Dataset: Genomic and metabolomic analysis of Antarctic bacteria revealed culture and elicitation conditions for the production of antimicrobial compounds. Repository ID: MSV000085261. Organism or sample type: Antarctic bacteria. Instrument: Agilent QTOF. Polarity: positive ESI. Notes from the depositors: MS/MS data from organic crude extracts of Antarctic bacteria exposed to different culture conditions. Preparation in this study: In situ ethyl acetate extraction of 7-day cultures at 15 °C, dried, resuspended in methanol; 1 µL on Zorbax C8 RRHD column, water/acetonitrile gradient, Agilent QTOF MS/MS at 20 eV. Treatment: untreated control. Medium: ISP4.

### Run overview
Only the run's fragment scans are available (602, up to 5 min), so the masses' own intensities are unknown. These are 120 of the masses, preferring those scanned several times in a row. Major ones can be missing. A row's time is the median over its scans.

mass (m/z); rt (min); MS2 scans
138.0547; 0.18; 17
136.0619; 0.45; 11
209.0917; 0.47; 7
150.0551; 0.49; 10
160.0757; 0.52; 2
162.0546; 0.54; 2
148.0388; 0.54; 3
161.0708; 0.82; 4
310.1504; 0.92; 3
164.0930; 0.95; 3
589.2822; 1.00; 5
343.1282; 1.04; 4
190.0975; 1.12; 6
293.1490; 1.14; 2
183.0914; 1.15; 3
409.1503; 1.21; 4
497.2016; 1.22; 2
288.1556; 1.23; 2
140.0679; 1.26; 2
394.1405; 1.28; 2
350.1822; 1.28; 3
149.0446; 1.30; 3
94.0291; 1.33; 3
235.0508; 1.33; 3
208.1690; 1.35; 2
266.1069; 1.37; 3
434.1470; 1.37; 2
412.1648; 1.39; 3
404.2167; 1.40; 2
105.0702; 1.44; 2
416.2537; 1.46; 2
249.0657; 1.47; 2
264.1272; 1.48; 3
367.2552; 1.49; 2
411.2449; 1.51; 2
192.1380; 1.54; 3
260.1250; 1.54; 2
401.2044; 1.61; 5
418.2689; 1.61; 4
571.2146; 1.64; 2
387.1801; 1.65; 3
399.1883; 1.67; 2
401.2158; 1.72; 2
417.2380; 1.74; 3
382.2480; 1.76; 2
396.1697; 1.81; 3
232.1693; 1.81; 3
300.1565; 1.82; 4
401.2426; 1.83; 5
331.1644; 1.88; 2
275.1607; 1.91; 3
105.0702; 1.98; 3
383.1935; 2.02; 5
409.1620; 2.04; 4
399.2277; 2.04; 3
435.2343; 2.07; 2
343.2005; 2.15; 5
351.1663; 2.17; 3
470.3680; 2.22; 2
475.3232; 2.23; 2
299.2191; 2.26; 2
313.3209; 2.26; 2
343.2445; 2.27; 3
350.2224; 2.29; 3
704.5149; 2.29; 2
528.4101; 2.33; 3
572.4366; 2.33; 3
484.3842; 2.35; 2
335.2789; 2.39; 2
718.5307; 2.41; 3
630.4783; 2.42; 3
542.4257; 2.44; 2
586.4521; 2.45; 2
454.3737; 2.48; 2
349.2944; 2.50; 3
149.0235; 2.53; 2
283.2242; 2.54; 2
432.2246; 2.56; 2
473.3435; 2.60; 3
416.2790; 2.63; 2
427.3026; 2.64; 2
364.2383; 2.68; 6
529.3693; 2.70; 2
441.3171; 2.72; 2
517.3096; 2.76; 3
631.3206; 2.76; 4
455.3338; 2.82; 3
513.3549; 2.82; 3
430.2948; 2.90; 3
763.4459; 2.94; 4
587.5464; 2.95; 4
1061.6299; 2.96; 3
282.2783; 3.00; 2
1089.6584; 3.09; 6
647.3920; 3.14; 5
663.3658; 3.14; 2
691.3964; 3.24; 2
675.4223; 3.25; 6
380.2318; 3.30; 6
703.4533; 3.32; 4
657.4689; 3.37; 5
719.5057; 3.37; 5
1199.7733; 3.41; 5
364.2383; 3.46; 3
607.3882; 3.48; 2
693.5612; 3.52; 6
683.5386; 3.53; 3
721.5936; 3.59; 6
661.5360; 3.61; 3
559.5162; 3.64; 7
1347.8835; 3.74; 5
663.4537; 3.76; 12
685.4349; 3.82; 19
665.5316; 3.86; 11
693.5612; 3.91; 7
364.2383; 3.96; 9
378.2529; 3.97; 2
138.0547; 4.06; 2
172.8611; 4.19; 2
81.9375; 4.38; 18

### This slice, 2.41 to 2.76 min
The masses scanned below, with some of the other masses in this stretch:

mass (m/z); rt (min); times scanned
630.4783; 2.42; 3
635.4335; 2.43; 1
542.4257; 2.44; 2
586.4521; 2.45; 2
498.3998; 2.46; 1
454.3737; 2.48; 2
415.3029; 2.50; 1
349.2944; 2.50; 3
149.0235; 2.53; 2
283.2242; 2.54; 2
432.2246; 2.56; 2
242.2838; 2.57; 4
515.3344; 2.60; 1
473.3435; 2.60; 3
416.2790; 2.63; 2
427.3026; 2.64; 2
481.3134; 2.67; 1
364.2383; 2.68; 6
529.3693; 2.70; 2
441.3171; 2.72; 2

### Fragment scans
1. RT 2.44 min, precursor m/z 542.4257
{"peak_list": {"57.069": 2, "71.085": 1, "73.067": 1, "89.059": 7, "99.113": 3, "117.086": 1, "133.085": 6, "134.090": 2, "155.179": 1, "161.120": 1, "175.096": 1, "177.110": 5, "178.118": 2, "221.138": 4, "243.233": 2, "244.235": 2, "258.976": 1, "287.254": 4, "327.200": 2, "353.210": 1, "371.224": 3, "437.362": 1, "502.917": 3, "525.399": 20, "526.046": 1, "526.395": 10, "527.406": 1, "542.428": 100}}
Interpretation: Ion formula C27H60NO9+; adduct and structure open. Estimated probability 0.96.
Peak assignments: 542.428 precursor | 526.395 C26H56NO9+ (loss of CH4) | 525.399 C27H57O9+ (loss of NH3) | 371.224 C16H35O9+ (loss of C11H25N) | 327.200 C14H31O8+ | 243.233 C15H31O2+ | 221.138 C10H21O5+ | 175.096 C8H15O4+ | 133.085 C6H13O3+ | 89.059 C4H9O2+ | 71.085 C5H11+ | 57.069 C4H9+

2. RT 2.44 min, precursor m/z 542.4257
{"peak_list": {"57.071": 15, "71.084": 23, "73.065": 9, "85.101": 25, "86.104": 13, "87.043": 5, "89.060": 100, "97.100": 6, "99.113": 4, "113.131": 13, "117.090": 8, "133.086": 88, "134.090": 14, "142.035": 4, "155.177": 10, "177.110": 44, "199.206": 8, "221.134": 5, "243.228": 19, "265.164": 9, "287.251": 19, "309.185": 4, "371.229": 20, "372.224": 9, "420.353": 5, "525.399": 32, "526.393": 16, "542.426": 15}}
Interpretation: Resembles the [M+NH4]+ spectrum of Polidocanol (CCCCCCCCCCCCOCCOCCOCCOCCOCCOCCOCCOCCOCCO, m/z 600.4681); the precursor differs by -C3H6O. That gives C27H56O9 ([M+NH4]+). Treat the relationship as a lead only.
Peak assignments: 542.426 precursor | 525.399 C27H57O9+ (loss of NH3) | 371.229 C16H35O9+ (loss of C11H25N) | 265.164 C12H25O6+ | 199.206 C13H27O+ | 177.110 C8H17O4+ | 133.086 C6H13O3+ | 117.090 C6H13O2+ | 113.131 C8H17+ | 97.100 C7H13+ | 89.060 C4H9O2+ | 87.043 C4H7O2+ | 85.101 C6H13+ | 73.065 C4H9O+ | 71.084 C5H11+ | 57.071 C4H9+

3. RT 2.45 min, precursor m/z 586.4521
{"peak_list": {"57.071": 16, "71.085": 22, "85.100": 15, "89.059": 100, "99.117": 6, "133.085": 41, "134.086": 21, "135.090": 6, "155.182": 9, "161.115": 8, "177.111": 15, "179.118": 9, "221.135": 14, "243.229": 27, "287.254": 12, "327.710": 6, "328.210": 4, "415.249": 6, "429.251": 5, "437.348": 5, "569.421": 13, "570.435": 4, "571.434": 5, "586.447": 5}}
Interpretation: Tentatively CCCCCCCCCCCOCCOCCOCCOCCOCCOCCOCCOCCOCCO or a related isomer (C29H60O10, [M+NH4]+). Estimated probability 0.66.
Peak assignments: 586.447 precursor | 569.421 C29H61O10+ (loss of NH3) | 437.348 C23H49O7+ (loss of C6H15NO3) | 415.249 C18H39O10+ (loss of C11H25N) | 243.229 C15H31O2+ | 177.111 C8H17O4+ | 133.085 C6H13O3+ | 99.117 C7H15+ | 89.059 C4H9O2+ | 85.100 C6H13+ | 71.085 C5H11+ | 57.071 C4H9+

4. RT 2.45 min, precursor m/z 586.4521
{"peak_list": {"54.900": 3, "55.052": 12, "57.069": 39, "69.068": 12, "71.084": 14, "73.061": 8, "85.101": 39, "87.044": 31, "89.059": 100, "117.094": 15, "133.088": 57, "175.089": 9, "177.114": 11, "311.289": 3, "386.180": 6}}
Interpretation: Ion formula C29H64NO10+; adduct and structure open. Estimated probability 1.00.
Peak assignments: 89.059 C4H9O2+ | 87.044 C4H7O2+ | 85.101 C6H13+ | 69.068 C5H9+ | 57.069 C4H9+

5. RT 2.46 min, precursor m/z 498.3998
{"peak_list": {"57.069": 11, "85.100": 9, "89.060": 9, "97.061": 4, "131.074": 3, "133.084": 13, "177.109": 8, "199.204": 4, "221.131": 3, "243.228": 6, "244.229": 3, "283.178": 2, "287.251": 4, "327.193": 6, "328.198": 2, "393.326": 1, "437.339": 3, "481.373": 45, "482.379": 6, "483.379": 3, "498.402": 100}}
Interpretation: Likely formula C25H52O8 ([M+NH4]+, ion C25H56NO8+). A better scan would help confirm this. Estimated probability 0.89.
Peak assignments: 498.402 precursor | 481.373 C25H53O8+ (loss of NH3) | 199.204 C13H27O+ | 89.060 C4H9O2+ | 85.100 C6H13+ | 57.069 C4H9+
Ranked candidates for C25H52O8 [M+NH4]+: CCCCCCCCCCCOCCOCCOCCOCCOCCOCCOCCO, p=0.42 | none of these, p=0.58

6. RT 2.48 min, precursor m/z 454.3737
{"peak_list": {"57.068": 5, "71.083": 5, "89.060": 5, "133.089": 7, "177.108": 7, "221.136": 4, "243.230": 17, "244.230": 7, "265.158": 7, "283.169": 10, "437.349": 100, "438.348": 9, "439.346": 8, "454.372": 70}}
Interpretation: Likely formula C23H48O7 ([M+NH4]+, ion C23H52NO7+). Estimated probability 0.97.
Peak assignments: 454.372 precursor | 437.349 C23H49O7+ (loss of NH3) | 243.230 C15H31O2+ | 89.060 C4H9O2+ | 57.068 C4H9+
Ranked candidates for C23H48O7 [M+NH4]+: CCCCCCCCCCCOCCOCCOCCOCCOCCOCCO, p=0.50 | none of these, p=0.50

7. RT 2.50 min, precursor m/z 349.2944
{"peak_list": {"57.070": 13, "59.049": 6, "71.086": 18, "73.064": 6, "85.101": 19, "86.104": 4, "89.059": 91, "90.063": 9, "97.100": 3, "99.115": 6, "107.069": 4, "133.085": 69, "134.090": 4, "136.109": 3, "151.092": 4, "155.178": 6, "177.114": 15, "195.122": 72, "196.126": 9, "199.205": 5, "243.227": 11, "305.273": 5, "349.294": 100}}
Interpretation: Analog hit: 3,6,9,12-Tetraoxatetracosan-1-ol | CCCCCCCCCCCCOCCOCCOCCOCCO | [M+H]+ | delta -14.0157 | -CH2. So [M+H]+ of C19H40O5. Treat the relationship as a lead only.
Peak assignments: 349.294 precursor | 195.122 C8H19O5+ (loss of C11H22) | 155.178 C11H23+ (loss of C8H18O5) | 107.069 C4H11O3+ | 99.115 C7H15+ | 97.100 C7H13+ | 85.101 C6H13+ | 73.064 C4H9O+ | 71.086 C5H11+ | 59.049 C3H7O+ | 57.070 C4H9+

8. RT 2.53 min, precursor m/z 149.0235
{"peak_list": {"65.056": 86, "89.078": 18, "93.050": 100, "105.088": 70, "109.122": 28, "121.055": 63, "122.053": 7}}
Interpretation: Ion formula probably C8H5O3+. A better scan would help confirm this.

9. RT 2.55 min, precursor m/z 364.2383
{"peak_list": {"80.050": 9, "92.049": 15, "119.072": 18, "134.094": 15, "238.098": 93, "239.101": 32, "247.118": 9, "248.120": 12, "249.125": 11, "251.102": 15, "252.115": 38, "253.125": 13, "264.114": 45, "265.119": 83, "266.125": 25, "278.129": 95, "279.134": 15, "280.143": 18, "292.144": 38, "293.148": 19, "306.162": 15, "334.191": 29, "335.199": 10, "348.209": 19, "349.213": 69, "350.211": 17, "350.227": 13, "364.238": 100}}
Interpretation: Ion formula probably C23H30N3O+. A better scan would help confirm this. Estimated probability 0.87.
Peak assignments: 364.238 precursor | 348.209 C22H26N3O+ (loss of CH4) | 334.191 C21H24N3O+ (loss of C2H6) | 292.144 C18H18N3O+ (loss of C5H12) | 280.143 C17H18N3O+ (loss of C6H12) | 278.129 C17H16N3O+ (loss of C6H14) | 264.114 C16H14N3O+ (loss of C7H16) | 252.115 C15H14N3O+ (loss of C8H16) | 238.098 C14H12N3O+ (loss of C9H18) | 92.049 C6H6N+ | 80.050 C5H6N+

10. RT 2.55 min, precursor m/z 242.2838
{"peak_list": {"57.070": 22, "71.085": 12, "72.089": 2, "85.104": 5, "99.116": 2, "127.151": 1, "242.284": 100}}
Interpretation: Ion formula C16H36N+; adduct and structure open. Estimated probability 1.00.
Peak assignments: 242.284 precursor | 99.116 C7H15+ (loss of C9H21N) | 71.085 C5H11+ (loss of C11H25N) | 57.070 C4H9+ (loss of C12H27N)

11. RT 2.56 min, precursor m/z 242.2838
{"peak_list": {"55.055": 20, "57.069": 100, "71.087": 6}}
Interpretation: Ion formula C16H36N+; adduct and structure open. Estimated probability 1.00.
Peak assignments: 71.087 C5H11+ (loss of C11H25N) | 57.069 C4H9+ (loss of C12H27N) | 55.055 C4H7+

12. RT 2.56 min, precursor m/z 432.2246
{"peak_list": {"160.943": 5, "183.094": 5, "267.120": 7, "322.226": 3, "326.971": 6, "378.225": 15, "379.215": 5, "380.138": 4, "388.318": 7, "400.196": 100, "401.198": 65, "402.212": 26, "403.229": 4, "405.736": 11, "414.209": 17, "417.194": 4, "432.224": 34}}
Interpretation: Losses from the precursor: CH2O to 402.212, CH4O to 400.196.

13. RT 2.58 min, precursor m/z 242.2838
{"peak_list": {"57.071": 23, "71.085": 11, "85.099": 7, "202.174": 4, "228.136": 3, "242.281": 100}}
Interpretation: Ion formula C16H36N+; adduct and structure open. Estimated probability 1.00.
Peak assignments: 242.281 precursor | 71.085 C5H11+ (loss of C11H25N) | 57.071 C4H9+ (loss of C12H27N)

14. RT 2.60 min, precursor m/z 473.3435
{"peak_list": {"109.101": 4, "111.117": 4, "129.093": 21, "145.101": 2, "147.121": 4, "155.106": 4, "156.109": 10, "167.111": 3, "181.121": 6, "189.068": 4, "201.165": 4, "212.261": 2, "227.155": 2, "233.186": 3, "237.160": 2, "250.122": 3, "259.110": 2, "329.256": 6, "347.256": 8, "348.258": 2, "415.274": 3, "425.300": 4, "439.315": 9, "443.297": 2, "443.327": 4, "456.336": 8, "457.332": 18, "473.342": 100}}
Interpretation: Ion formula probably C24H50NaO7+. Another ion of the same compound would help confirm this.

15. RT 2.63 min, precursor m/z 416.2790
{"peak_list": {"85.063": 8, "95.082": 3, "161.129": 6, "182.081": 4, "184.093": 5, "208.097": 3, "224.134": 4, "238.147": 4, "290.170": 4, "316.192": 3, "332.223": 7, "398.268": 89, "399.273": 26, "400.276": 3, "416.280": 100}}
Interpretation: Likely formula C25H37NO4 ([M+H]+, ion C25H38NO4+). Estimated probability 0.97.
Peak assignments: 416.280 precursor | 398.268 C25H36NO3+ (loss of H2O) | 332.223 C20H30NO3+ (loss of C5H8O) | 182.081 C9H12NO3+ | 85.063 C5H9O+
Ranked candidates for C25H37NO4 [M+H]+: Piericidin-A1-CD, CC=C(C)C(O)C(C)C=C(C)C=CCC(C)=CCc1[nH]c(OC)c(OC)c(=O)c1C, p=0.21 | CC=C(C)C(O)C(C)C=CC(C)=CCC(C)=CCc1[nH]c(OC)c(OC)c(=O)c1C, p=0.13 | COc1[nH]c(CC=C(C)CC=CC(C)=CC(C)C=C(C)C(C)O)c(C)c(=O)c1OC, p=0.13 | none of these, p=0.53

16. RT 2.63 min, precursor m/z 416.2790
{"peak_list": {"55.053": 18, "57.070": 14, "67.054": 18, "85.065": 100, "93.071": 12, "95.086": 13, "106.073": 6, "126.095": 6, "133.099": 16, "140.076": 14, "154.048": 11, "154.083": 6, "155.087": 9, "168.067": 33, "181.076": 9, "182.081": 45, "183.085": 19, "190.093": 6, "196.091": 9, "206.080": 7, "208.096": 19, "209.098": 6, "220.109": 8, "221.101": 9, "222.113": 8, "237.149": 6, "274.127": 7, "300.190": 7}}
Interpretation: Likely formula C25H37NO4 ([M+H]+, ion C25H38NO4+). Estimated probability 0.90.
Peak assignments: 237.149 C14H21O3+ (loss of C11H17NO) | 222.113 C12H16NO3+ (loss of C13H22O) | 208.096 C11H14NO3+ | 206.080 C11H12NO3+ | 182.081 C9H12NO3+ | 154.048 C7H8NO3+ | 133.099 C10H13+ | 95.086 C7H11+ | 85.065 C5H9O+ | 67.054 C5H7+ | 57.070 C4H9+ | 55.053 C4H7+
Ranked candidates for C25H37NO4 [M+H]+: Piericidin-A1-CD, CC=C(C)C(O)C(C)C=C(C)C=CCC(C)=CCc1[nH]c(OC)c(OC)c(=O)c1C, p=0.35 | CC=CC(OC)C(C)C=C(C)C=CCC(C)=CCc1[nH]c(OC)c(OC)c(=O)c1C, p=0.19 | CC=C(C)C(O)C(C)C=C(C)CC=CC(C)=CCc1nc(OC)c(OC)c(O)c1C, p=0.16 | CC=C(C)C(O)C(C)C=CC(C)=CCC(C)=CCc1[nH]c(OC)c(OC)c(=O)c1C, p=0.05 | COc1[nH]c(CC=C(C)CC=CC(C)=CC(C)C=CC(C)OC)c(C)c(=O)c1OC, p=0.03 | none of these, p=0.22

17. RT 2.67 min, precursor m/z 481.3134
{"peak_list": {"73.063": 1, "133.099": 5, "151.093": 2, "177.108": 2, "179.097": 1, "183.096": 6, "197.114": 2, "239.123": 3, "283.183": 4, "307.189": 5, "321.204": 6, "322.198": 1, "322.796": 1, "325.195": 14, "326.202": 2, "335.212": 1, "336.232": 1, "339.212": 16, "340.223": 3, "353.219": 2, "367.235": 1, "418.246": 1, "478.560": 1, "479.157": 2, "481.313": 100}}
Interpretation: Likely formula C25H46O7 ([M+Na]+, ion C25H46NaO7+). A better scan would help confirm this. Estimated probability 0.85.
Peak assignments: 481.313 precursor | 325.195 C16H30NaO5+ (loss of C9H16O2) | 321.204 C17H30NaO4+ (loss of C8H16O3) | 307.189 C16H28NaO4+ (loss of C9H18O3) | 239.123 C11H20NaO4+ | 197.114 C9H18NaO3+ | 73.063 C4H9O+
Ranked candidates for C25H46O7 [M+Na]+: CCCCCCCCCCCCCCCC(CC(=O)OC(CO)COC(C)=O)OC(C)=O, p=0.13 | none of these, p=0.87

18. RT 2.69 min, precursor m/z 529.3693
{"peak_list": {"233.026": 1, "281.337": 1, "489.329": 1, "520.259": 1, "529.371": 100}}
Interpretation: Ion formula probably C29H53O8+. Another ion of the same compound would help confirm this.

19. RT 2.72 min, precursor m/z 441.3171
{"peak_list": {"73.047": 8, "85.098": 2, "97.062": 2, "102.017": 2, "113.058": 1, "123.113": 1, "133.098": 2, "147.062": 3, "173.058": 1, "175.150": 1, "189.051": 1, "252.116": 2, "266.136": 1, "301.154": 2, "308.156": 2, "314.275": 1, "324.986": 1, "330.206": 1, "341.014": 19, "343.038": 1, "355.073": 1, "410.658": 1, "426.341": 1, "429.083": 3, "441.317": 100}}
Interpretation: Reads as siloxane background ion. A better scan would help confirm this. Estimated probability 0.93.

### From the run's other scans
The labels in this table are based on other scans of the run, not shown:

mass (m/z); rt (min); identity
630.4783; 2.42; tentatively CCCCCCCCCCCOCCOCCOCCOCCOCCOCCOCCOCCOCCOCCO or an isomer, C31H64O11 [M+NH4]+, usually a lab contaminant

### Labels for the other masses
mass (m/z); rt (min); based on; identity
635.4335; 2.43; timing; probably [M+Na]+ of the molecule that gives 630.4783 (tentatively CCCCCCCCCCCOCCOCCOCCOCCOCCOCCOCCOCCOCCOCCO or an isomer), usually a lab contaminant
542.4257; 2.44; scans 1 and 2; probably C27H56O9 [M+NH4]+, in a PEG-type series, so probably a contaminant
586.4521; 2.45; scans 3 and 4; tentatively CCCCCCCCCCCOCCOCCOCCOCCOCCOCCOCCOCCOCCO or an isomer, C29H60O10 [M+NH4]+, usually a lab contaminant
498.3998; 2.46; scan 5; probably C25H52O8 [M+NH4]+, in a PEG-type series, so probably a contaminant
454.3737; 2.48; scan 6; probably C23H48O7 [M+NH4]+, in a PEG-type series, so probably a contaminant
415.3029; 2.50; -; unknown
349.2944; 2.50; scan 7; probably C19H40O5 [M+H]+
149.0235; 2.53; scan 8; tentatively C8H5O3+
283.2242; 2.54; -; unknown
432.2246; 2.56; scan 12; unknown
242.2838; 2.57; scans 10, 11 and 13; C16H36N+
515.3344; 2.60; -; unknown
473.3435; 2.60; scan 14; tentatively C24H50NaO7+
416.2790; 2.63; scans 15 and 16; probably C25H37NO4 [M+H]+
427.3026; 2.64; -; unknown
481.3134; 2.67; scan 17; probably C25H46O7 [M+Na]+
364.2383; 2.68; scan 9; tentatively C23H30N3O+
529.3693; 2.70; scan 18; tentatively C29H53O8+
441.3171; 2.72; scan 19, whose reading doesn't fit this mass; unknown

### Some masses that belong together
- At 2.42 min, 2 masses probably come from one molecule, tentatively CCCCCCCCCCCOCCOCCOCCOCCOCCOCCOCCOCCOCCOCCO or an isomer (C31H64O11), usually a lab contaminant: 630.4783 [M+NH4]+ and 635.4335 [M+Na]+.